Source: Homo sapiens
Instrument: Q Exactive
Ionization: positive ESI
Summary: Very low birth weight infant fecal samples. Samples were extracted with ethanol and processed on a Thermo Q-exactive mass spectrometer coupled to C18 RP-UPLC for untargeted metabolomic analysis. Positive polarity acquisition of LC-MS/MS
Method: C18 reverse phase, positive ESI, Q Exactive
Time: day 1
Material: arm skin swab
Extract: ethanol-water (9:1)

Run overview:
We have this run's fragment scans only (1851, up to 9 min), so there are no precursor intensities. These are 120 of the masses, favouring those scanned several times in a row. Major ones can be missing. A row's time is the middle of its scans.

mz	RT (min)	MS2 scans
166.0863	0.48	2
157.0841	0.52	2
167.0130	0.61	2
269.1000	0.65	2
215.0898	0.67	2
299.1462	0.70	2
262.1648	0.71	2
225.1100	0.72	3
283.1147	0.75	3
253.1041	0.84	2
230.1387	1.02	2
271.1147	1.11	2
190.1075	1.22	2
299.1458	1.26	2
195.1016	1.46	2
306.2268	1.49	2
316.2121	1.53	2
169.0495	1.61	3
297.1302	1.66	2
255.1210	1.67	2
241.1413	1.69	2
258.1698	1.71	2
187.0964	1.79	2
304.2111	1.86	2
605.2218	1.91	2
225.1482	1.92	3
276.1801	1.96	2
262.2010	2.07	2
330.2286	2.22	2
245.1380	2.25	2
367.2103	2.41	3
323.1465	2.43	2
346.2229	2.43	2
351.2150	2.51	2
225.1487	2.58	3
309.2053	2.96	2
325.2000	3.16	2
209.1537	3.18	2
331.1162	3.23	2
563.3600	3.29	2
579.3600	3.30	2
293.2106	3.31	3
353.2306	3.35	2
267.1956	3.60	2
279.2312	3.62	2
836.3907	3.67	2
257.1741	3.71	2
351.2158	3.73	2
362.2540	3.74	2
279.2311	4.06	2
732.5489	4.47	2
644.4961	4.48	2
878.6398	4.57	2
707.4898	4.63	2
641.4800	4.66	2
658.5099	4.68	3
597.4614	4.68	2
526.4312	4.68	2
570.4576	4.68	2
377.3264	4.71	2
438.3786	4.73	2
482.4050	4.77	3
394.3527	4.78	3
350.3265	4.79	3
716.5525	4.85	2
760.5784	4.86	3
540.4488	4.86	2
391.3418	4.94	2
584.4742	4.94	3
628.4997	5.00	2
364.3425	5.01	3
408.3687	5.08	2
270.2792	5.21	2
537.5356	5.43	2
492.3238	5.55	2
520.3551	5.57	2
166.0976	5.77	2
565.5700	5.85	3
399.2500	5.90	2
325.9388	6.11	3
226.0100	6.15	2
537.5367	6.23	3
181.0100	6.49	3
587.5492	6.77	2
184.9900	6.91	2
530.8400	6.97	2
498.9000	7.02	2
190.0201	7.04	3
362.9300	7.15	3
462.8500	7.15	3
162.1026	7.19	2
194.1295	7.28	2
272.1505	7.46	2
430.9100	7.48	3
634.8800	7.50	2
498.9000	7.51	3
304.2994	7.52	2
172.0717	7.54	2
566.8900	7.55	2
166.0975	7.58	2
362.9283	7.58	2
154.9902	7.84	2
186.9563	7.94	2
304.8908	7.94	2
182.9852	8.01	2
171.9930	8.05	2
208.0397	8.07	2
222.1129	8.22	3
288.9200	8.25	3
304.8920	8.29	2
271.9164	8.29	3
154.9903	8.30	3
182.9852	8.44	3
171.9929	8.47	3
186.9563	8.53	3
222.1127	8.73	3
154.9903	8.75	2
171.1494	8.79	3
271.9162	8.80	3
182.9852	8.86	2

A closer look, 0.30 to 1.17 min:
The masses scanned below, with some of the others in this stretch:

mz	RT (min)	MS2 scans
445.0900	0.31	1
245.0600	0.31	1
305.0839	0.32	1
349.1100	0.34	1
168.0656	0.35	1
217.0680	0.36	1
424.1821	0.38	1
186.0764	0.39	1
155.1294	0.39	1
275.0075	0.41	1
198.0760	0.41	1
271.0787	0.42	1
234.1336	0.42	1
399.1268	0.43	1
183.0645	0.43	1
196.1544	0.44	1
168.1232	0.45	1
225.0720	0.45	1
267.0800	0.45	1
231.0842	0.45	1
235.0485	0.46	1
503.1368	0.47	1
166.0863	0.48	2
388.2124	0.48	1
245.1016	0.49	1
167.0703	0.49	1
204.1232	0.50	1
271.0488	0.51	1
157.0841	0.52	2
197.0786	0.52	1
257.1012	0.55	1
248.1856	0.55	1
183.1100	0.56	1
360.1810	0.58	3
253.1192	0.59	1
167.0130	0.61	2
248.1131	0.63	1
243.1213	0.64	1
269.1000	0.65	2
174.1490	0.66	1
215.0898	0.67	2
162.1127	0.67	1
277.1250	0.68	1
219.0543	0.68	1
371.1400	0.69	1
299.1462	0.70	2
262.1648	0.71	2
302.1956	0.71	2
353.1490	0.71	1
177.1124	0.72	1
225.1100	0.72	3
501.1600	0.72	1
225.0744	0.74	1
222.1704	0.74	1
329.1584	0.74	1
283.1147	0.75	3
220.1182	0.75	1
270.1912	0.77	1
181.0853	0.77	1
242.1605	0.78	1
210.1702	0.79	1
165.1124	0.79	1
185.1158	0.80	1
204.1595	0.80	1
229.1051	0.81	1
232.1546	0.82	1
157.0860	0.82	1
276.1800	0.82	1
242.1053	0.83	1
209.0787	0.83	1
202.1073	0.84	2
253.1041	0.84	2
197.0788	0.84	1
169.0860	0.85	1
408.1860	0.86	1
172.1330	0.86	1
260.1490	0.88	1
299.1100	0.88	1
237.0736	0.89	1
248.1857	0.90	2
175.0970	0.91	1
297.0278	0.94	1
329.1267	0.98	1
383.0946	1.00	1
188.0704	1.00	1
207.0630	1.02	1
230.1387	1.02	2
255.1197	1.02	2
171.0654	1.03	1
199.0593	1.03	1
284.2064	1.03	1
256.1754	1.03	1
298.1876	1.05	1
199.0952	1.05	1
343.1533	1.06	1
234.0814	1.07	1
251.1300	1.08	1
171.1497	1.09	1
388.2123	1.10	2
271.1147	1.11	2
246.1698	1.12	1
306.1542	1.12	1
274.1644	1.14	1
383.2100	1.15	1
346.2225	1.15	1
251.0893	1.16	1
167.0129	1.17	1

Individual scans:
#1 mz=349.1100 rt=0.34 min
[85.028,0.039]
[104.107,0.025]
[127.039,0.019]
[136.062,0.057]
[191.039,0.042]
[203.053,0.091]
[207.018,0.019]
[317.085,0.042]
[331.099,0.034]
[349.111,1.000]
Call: Likely formula C12H22O10 ([M+Na]+, ion C12H22NaO10+).

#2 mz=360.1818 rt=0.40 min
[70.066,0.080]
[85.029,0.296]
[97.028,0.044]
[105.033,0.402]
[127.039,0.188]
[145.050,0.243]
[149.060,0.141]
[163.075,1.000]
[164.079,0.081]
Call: Tentatively Di(propylene glycol) dibenzoate, CC(COCC(C)OC(=O)c1ccccc1)OC(=O)c1ccccc1 or a related isomer (C20H22O5, [M+NH4]+). Confidence 0.59. Likely class: Benzene and substituted derivatives. This scan alone may not settle the call.
Possible structures for C20H22O5 [M+NH4]+ (probability):
- Di(propylene glycol) dibenzoate, CC(COCC(C)OC(=O)c1ccccc1)OC(=O)c1ccccc1 26%
- 2-(2-benzoyloxypropoxy)propyl benzoate, CC(COC(=O)c1ccccc1)OCC(C)OC(=O)c1ccccc1 13%
- 2-(1-benzoyloxypropan-2-yloxy)propyl benzoate, CC(COC(=O)c1ccccc1)OC(C)COC(=O)c1ccccc1 7%
- 3-(3-benzoyloxypropoxy)propyl benzoate, O=C(OCCCOCCCOC(=O)c1ccccc1)c1ccccc1 4%
- other 50%
Annotated peaks:
- 85.029 C4H5O2+
- 97.028 C5H5O2+
- 105.033 C7H5O+
- 127.039 C6H7O3+
- 145.050 C6H9O4+
- 149.060 C9H9O2+
- 163.075 C10H11O2+

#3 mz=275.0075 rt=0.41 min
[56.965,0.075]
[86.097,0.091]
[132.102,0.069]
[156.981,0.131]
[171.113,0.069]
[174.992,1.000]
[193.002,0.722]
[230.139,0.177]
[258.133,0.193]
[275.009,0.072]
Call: Likely metal adduct ion. This scan alone may not settle the call. Confidence 0.87.

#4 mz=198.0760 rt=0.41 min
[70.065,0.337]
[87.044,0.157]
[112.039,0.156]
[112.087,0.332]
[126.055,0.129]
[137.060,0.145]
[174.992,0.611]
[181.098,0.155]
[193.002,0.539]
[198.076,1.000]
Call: Reads as calcium adduct ion (CaC3H16N3O4+). Confidence 0.56.

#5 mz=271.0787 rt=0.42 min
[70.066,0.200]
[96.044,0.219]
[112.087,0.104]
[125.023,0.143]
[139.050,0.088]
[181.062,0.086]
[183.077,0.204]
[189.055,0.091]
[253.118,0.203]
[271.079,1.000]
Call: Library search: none. No formula scored well. By mass alone: 139.050 C6H7N2O2+, 70.066 C4H8N+. Commonly read as 70.066 (proline immonium), though other structures fit.

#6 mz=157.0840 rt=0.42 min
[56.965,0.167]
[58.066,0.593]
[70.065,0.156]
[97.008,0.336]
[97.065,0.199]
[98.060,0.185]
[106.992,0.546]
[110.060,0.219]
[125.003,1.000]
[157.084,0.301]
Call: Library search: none. No formula scored well.

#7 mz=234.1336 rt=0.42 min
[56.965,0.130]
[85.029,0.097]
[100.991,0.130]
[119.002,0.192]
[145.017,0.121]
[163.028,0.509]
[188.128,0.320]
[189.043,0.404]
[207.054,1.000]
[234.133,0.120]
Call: Likely formula C10H19NO5 ([M+H]+, ion C10H20NO5+). Some main peaks are unassigned, so the spectrum may be mixed.

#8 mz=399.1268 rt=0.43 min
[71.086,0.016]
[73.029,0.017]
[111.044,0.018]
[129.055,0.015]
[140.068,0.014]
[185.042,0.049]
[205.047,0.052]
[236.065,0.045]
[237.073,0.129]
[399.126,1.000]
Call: Likely formula C16H24O10 ([M+Na]+, ion C16H24NaO10+). Confidence 0.77.
Annotated peaks:
- 71.086 C5H11+
- 73.029 C3H5O2+
- 111.044 C6H7O2+
- 129.055 C6H9O3+
- 185.042 C6H10NaO5+
- 205.047 C9H10NaO4+
- 236.065 C10H13NaO5+•
- 237.073 C10H14NaO5+
- 399.126 precursor

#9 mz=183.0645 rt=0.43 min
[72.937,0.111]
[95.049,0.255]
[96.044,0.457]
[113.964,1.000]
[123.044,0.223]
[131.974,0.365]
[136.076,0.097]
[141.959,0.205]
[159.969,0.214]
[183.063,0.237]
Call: Ion formula C9H11O4+; adduct and structure open. This scan alone may not settle the call. Some main peaks are unassigned, so the spectrum may be mixed.

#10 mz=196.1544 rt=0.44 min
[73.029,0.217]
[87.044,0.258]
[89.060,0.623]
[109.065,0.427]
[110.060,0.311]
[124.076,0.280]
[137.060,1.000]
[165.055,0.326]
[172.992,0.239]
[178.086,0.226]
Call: Ion formula C8H22NO4+; adduct and structure open. This scan alone may not settle the call.

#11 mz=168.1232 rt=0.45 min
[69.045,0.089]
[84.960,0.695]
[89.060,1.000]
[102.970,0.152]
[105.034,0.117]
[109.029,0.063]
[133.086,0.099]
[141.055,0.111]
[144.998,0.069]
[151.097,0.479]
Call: [M+NH4]+ of C6H14O4; best candidate, uncertain: Triethylene glycol, OCCOCCOCCO. Confidence 0.69.
Possible structures for C6H14O4 [M+NH4]+ (probability):
- Triethylene glycol, OCCOCCOCCO 69%
- other 31%
Annotated peaks:
- 89.060 C4H9O2+
- 133.086 C6H13O3+ loss of H2O + NH3
- 151.097 C6H15O4+ loss of NH3

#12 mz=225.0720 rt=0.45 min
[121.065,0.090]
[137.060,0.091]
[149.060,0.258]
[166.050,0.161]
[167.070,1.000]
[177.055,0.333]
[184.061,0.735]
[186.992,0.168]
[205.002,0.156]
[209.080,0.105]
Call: Tentative composition C9H14NaO5+. This scan alone may not settle the call. Some main peaks are unassigned, so the spectrum may be mixed.

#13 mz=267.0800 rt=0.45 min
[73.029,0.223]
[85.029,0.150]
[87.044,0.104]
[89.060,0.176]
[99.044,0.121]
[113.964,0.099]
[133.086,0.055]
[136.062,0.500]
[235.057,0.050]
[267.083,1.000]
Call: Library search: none. Formula candidates: C12H15N2O3S+, score 0.69. Top candidate: [M+H]+ of C12H14N2O3S. Under C12H15N2O3S+: fragment formulas: 113.964 C3NO2S+, 99.044 C5H7O2+, 87.044 C4H7O2+, 85.029 C4H5O2+, 73.029 C3H5O2+.

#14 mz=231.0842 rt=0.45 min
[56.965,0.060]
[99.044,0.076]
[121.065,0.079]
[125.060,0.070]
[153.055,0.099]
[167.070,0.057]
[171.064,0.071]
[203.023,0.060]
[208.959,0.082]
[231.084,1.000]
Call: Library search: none. No formula scored well. Neutral losses: C2H4O2 to 171.064.

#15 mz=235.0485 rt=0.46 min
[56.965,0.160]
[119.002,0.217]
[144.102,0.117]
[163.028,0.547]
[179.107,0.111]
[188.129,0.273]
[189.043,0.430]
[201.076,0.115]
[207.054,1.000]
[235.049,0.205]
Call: Likely metal adduct ion. Confidence 0.90.

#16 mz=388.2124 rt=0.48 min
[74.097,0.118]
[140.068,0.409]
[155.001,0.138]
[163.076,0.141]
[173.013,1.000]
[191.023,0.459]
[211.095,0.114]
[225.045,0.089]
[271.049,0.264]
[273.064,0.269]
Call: Tentative composition C22H30NO5+. This scan alone may not settle the call. Some main peaks are unassigned, so the spectrum may be mixed.

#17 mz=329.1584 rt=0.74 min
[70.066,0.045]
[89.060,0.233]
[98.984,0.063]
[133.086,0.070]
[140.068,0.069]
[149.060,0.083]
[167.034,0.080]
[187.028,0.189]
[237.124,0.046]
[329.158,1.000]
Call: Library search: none. No formula scored well. By mass alone: 133.086 C6H13O3+, 89.060 C4H9O2+, 70.066 C4H8N+. Commonly read as 133.086 (polyethylene glycol unit), 89.060 (polyethylene glycol unit), 70.066 (proline immonium), though other structures fit.

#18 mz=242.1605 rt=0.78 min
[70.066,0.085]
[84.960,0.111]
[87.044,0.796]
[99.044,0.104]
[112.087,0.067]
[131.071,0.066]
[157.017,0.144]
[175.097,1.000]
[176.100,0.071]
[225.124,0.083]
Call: Likely formula C9H20O6 ([M+NH4]+, ion C9H24NO6+). Confidence 0.77.
Annotated peaks:
- 87.044 C4H7O2+
- 99.044 C5H7O2+
- 131.071 C6H11O3+
- 175.097 C8H15O4+

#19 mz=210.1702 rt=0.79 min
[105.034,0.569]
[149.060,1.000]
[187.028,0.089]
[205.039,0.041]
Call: Tentative composition C9H24NO4+. The call may need more than this one scan. Some main peaks are unassigned, so the spectrum may be mixed.

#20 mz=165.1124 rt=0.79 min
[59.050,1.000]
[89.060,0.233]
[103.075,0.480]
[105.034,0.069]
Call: [M+H]+ of C7H16O4, probably Triethylene glycol monomethyl ether, COCCOCCOCCO. Confidence 0.74. Likely class: Organooxygen compounds.
Possible structures for C7H16O4 [M+H]+ (probability):
- Triethylene glycol monomethyl ether, COCCOCCOCCO 74%
- other 26%
Annotated peaks:
- 59.050 C3H7O+
- 89.060 C4H9O2+ loss of C3H8O2
- 103.075 C5H11O2+ from *CCOCCOC

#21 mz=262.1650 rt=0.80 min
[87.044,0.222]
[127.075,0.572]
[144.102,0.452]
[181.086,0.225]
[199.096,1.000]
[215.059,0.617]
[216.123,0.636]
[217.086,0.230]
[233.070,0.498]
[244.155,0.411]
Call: Likely formula C12H23NO5 ([M+H]+, ion C12H24NO5+). Confidence 0.89. Likely class: Carboxylic acids and derivatives. This scan alone may not settle the call.
Annotated peaks:
- 87.044 C4H7O2+
- 127.075 C7H11O2+
- 144.102 C7H14NO2+
- 181.086 C10H13O3+
- 199.096 C10H15O4+
- 216.123 C10H18NO4+ loss of C2H6O
- 244.155 C12H22NO4+ loss of H2O

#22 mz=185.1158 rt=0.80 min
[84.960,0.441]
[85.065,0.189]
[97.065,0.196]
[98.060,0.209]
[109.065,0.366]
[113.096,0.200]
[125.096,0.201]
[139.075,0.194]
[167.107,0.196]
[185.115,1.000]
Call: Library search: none. No formula scored well.

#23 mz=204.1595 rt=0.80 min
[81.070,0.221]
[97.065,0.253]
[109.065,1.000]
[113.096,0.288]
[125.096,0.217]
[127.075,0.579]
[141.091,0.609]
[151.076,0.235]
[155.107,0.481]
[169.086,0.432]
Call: Likely formula C10H18O3 ([M+NH4]+, ion C10H22NO3+). Confidence 0.80.
Annotated peaks:
- 81.070 C6H9+
- 97.065 C6H9O+
- 109.065 C7H9O+
- 113.096 C7H13O+ loss of C3H9NO2
- 125.096 C8H13O+
- 127.075 C7H11O2+
- 141.091 C8H13O2+
- 155.107 C9H15O2+

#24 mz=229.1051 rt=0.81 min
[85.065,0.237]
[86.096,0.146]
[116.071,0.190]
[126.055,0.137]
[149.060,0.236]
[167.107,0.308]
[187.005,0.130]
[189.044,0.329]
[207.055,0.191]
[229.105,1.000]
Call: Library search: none. No formula scored well. By mass alone: 86.096 C5H12N+. Commonly read as 86.096 (leucine or isoleucine immonium), though other structures fit.

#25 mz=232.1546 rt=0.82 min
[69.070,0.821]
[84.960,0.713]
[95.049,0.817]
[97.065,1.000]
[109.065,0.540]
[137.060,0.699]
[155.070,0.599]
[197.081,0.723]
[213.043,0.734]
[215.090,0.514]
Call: Tentative composition C11H22NO4+. Confidence 0.77.
Annotated peaks:
- 69.070 C5H9+
- 95.049 C6H7O+
- 97.065 C6H9O+
- 109.065 C7H9O+
- 137.060 C8H9O2+
- 155.070 C8H11O3+

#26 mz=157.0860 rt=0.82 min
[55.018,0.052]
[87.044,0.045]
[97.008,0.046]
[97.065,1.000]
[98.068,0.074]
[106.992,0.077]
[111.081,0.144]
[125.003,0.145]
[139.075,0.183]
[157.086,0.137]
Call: Likely formula C8H12O3 ([M+H]+, ion C8H13O3+). Confidence 0.87.
Possible structures for C8H12O3 [M+H]+ (probability):
- 6-(2-oxopropyl)oxan-2-one, CC(=O)CC1CCCC(=O)O1 14%
- 5-butanoyloxolan-2-one, CCCC(=O)C1CCC(=O)O1 8%
- 3-(3-oxobutyl)oxolan-2-one, CC(=O)CCC1CCOC1=O 4%
- other 74%
Annotated peaks:
- 55.018 C3H3O+
- 87.044 C4H7O2+ loss of C4H6O
- 97.065 C6H9O+ loss of C2H4O2
- 111.081 C7H11O+ loss of CH2O2
- 139.075 C8H11O2+ loss of H2O
- 157.086 precursor

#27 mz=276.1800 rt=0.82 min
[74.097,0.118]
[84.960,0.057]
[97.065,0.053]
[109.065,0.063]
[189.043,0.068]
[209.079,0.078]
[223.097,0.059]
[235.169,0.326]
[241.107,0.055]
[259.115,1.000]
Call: Tentative composition C13H26NO5+. This scan alone may not settle the call. Some main peaks are unassigned, so the spectrum may be mixed.

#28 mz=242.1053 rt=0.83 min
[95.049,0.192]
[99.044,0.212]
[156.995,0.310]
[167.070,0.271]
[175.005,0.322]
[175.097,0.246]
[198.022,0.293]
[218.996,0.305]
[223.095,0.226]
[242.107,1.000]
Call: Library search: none. No formula scored well.

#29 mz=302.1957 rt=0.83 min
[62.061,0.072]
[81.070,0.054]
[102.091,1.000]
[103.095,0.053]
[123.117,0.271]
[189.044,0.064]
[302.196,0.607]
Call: [M+H]+ of C15H27NO5; best candidate, uncertain: CC1(C)CC(OC(=O)CCC(=O)O)CC(C)(C)N1CCO. Confidence 0.65.
Possible structures for C15H27NO5 [M+H]+ (probability):
- CC1(C)CC(OC(=O)CCC(=O)O)CC(C)(C)N1CCO 65%
- CC1(C)CC(O)CC(C)(C)N1CCOC(=O)CCC(=O)O 5%
- CCON1C(C)(C)CC(OC(=O)CCC(=O)O)CC1(C)C 4%
- CC(O)N1C(C)(C)CC(OC(=O)CCC(=O)O)CC1(C)C 3%
- other 23%
Annotated peaks:
- 62.061 C2H8NO+
- 81.070 C6H9+
- 102.091 C5H12NO+
- 123.117 C9H15+
- 302.196 precursor

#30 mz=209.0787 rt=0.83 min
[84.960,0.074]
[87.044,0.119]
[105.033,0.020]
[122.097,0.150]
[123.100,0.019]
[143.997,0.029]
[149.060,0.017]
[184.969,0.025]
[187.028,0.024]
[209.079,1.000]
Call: Ion formula C9H14NaO4+; adduct and structure open. Another ion of the same compound would help confirm this.

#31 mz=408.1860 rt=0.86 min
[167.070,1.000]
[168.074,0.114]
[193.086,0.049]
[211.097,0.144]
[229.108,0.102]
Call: Tentatively COc1cc(CC(O)CO)cc(OC)c1OC1OC(CO)C(O)C(O)C1O or a related isomer (C17H26O10, [M+NH4]+). Confidence 0.53.
Annotated peaks:
- 167.070 C9H11O3+
- 193.086 C11H13O3+
- 211.097 C11H15O4+
- 229.108 C11H17O5+

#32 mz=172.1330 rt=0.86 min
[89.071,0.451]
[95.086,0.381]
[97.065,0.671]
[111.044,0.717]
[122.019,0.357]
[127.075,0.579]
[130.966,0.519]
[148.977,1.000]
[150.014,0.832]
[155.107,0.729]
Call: Ion formula C9H18NO2+; adduct and structure open. Possibly formed in the source.

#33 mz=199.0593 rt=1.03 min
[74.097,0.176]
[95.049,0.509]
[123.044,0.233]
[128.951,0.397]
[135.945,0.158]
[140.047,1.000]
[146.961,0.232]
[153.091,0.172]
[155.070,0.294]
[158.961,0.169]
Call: Tentatively Syringic acid, COc1cc(C(=O)O)cc(OC)c1O or a related isomer (C9H10O5, [M+H]+). Confidence 0.52.
Possible structures for C9H10O5 [M+H]+ (probability):
- Syringic acid, COc1cc(C(=O)O)cc(OC)c1O 27%
- 3-Hydroxy-4,5-dimethoxybenzoic acid, COc1cc(C(=O)O)cc(O)c1OC 12%
- other 61%
Annotated peaks:
- 95.049 C6H7O+
- 123.044 C7H7O2+ loss of C2H4O3
- 140.047 C7H8O3+•
- 155.070 C8H11O3+ loss of CO2

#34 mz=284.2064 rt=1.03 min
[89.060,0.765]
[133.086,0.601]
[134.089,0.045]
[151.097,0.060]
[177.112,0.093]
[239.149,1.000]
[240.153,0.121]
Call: [M+NH4]+ of C12H26O6; best candidate, uncertain: 3,6,9,12,15-Pentaoxaheptadecan-1-ol, CCOCCOCCOCCOCCOCCO. Confidence 0.55. Likely class: Organooxygen compounds.
Possible structures for C12H26O6 [M+NH4]+ (probability):
- 3,6,9,12,15-Pentaoxaheptadecan-1-ol, CCOCCOCCOCCOCCOCCO 55%
- other 45%
Annotated peaks:
- 89.060 C4H9O2+
- 133.086 C6H13O3+
- 151.097 C6H15O4+
- 239.149 C10H23O6+ loss of C2H7N

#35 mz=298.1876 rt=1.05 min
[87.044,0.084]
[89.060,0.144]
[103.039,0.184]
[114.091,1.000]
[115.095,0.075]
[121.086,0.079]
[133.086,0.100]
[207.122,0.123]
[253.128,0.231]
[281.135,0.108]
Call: Tentative composition C12H28NO7+. This scan alone may not settle the call. Confidence 0.72.
Annotated peaks:
- 87.044 C4H7O2+
- 89.060 C4H9O2+
- 103.039 C4H7O3+
- 121.086 C5H13O3+
- 133.086 C6H13O3+
- 207.122 C9H19O5+ loss of C3H9NO2
- 253.128 C10H21O7+ loss of C2H7N

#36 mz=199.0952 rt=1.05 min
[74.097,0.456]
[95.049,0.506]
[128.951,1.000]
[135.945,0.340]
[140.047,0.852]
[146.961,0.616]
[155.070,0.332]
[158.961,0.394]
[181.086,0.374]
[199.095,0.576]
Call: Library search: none. No formula scored well. Neutral losses: H2O to 181.086.

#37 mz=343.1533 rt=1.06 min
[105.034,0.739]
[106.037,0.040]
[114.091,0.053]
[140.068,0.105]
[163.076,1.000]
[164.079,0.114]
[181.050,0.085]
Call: [M+H]+ of C20H22O5; best candidate, uncertain: Di(propylene glycol) dibenzoate, CC(COCC(C)OC(=O)c1ccccc1)OC(=O)c1ccccc1. Confidence 0.60.
Possible structures for C20H22O5 [M+H]+ (probability):
- Di(propylene glycol) dibenzoate, CC(COCC(C)OC(=O)c1ccccc1)OC(=O)c1ccccc1 60%
- 2-(2-benzoyloxypropoxy)propyl benzoate, CC(COC(=O)c1ccccc1)OCC(C)OC(=O)c1ccccc1 11%
- 3-(3-benzoyloxypropoxy)propyl benzoate, O=C(OCCCOCCCOC(=O)c1ccccc1)c1ccccc1 10%
- 2-(1-benzoyloxypropan-2-yloxy)propyl benzoate, CC(COC(=O)c1ccccc1)OC(C)COC(=O)c1ccccc1 9%
- other 10%
Annotated peaks:
- 105.034 C7H5O+
- 163.076 C10H11O2+
- 181.050 C9H9O4+

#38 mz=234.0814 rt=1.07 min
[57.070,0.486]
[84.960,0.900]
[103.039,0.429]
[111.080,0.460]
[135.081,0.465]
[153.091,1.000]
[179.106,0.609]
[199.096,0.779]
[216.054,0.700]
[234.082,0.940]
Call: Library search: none. No formula scored well. By mass alone: 103.039 C4H7O3+, 57.070 C4H9+.

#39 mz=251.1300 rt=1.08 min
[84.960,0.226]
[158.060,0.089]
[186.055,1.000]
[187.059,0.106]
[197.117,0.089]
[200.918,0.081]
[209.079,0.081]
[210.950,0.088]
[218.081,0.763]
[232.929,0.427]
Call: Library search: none. No formula scored well.

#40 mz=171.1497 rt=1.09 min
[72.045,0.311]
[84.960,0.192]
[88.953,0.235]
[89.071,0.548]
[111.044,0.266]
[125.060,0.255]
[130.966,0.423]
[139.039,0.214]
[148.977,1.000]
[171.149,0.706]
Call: Tentative composition C9H19N2O+. Some main peaks are unassigned, so the spectrum may be mixed.

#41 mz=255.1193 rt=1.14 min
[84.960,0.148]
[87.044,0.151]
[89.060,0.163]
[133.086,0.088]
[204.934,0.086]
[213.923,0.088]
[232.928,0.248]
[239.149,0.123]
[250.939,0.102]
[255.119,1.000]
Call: Tentative composition C11H20NaO5+. This scan alone may not settle the call.

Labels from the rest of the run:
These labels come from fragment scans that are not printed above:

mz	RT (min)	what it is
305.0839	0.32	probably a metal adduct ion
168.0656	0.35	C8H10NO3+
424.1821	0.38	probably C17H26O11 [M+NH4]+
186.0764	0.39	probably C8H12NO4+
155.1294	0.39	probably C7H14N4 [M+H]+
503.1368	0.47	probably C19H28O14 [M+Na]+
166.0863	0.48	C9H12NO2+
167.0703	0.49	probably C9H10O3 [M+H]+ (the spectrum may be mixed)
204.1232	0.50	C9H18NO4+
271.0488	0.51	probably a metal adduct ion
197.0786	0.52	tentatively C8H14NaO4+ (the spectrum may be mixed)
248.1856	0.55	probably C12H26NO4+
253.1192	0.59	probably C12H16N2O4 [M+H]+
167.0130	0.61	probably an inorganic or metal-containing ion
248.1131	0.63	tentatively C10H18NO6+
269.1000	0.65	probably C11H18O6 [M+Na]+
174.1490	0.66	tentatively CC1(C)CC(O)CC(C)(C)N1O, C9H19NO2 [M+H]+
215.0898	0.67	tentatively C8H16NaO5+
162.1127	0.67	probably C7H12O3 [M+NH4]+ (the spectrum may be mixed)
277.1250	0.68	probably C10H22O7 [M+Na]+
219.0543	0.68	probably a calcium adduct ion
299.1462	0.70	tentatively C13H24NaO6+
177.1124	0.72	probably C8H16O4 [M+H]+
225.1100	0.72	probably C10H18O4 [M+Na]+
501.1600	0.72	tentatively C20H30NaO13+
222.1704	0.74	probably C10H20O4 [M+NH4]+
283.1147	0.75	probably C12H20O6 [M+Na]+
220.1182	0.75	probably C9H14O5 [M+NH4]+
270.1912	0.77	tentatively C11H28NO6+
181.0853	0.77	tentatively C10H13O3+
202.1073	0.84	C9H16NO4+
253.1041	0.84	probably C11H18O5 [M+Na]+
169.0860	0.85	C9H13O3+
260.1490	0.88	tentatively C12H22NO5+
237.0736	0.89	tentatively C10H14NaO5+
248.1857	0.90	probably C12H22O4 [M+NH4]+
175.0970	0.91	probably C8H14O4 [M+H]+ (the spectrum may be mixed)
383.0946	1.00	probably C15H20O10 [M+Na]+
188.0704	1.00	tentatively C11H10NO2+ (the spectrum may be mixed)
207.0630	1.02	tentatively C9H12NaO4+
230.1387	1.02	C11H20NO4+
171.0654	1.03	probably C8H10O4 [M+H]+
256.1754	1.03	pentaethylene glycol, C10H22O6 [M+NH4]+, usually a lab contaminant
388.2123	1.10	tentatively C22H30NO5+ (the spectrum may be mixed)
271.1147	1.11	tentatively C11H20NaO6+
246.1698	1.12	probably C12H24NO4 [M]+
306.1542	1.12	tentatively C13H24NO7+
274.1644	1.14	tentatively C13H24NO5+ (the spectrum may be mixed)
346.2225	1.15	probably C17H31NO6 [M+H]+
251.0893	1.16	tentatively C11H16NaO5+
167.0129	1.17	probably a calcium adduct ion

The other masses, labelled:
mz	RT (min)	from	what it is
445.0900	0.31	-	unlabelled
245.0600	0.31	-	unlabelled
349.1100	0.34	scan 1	probably C12H22O10 [M+Na]+
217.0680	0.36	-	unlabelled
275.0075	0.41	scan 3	probably a metal adduct ion
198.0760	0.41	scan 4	probably a calcium adduct ion
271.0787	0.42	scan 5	unlabelled
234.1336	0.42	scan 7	probably C10H19NO5 [M+H]+ (the spectrum may be mixed)
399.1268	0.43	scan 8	probably C16H24O10 [M+Na]+
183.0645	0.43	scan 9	probably C9H11O4+ (the spectrum may be mixed)
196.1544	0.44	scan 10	probably C8H22NO4+
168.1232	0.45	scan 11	tentatively Triethylene glycol, C6H14O4 [M+NH4]+, usually a lab contaminant
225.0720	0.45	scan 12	tentatively C9H14NaO5+ (the spectrum may be mixed)
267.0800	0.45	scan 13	unlabelled
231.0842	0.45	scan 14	unlabelled
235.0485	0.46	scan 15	probably a metal adduct ion
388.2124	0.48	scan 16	tentatively C22H30NO5+ (the spectrum may be mixed)
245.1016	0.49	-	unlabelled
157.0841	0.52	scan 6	unlabelled
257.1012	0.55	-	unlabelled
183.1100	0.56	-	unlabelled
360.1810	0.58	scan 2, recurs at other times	tentatively Di(propylene glycol) dibenzoate or an isomer, C20H22O5 [M+NH4]+, usually a lab contaminant (perhaps background, or a peak's tail)
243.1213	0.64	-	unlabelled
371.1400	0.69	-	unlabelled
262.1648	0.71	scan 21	probably C12H23NO5 [M+H]+
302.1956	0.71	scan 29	tentatively CC1(C)CC(OC(=O)CCC(=O)O)CC(C)(C)N1CCO, C15H27NO5 [M+H]+, usually a lab contaminant
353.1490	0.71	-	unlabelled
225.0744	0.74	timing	probably [M+Na]+ of the molecule that gives 220.1182 (C9H14O5)
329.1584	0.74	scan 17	unlabelled
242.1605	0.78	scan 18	probably C9H20O6 [M+NH4]+
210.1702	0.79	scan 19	tentatively C9H24NO4+ (the spectrum may be mixed)
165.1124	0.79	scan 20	likely Triethylene glycol monomethyl ether, C7H16O4 [M+H]+, usually a lab contaminant
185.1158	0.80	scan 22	unlabelled
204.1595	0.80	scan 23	probably C10H18O3 [M+NH4]+
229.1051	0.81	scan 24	unlabelled
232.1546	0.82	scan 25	tentatively C11H22NO4+
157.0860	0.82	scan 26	probably C8H12O3 [M+H]+
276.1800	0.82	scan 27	tentatively C13H26NO5+ (the spectrum may be mixed)
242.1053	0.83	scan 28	unlabelled
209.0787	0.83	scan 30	probably C9H14NaO4+
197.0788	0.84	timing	probably [M+Na]+ of the molecule that gives 175.0970 (C8H14O4)
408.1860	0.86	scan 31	tentatively COc1cc(CC(O)CO)cc(OC)c1OC1OC(CO)C(O)C(O)C1O or an isomer, C17H26O10 [M+NH4]+
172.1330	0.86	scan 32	probably C9H18NO2+
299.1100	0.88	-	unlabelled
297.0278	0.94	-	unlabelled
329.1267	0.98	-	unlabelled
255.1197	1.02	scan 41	tentatively C11H20NaO5+
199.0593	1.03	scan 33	tentatively Syringic acid or an isomer, C9H10O5 [M+H]+
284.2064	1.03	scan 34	tentatively 3,6,9,12,15-Pentaoxaheptadecan-1-ol, C12H26O6 [M+NH4]+, usually a lab contaminant
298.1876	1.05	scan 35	tentatively C12H28NO7+
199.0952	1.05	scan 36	unlabelled
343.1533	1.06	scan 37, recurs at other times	tentatively Di(propylene glycol) dibenzoate, C20H22O5 [M+H]+, usually a lab contaminant (perhaps background, or a peak's tail)
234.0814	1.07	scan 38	unlabelled
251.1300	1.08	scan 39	unlabelled
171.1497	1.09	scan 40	tentatively C9H19N2O+ (the spectrum may be mixed)
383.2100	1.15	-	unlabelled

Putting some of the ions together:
- At 0.75 min, 2 masses probably come from one molecule, C9H14O5: 220.1182 [M+NH4]+ and 225.0744 [M+Na]+.
- At 0.91 min, 2 masses probably come from one molecule, C8H14O4: 175.0970 [M+H]+ and 197.0788 [M+Na]+.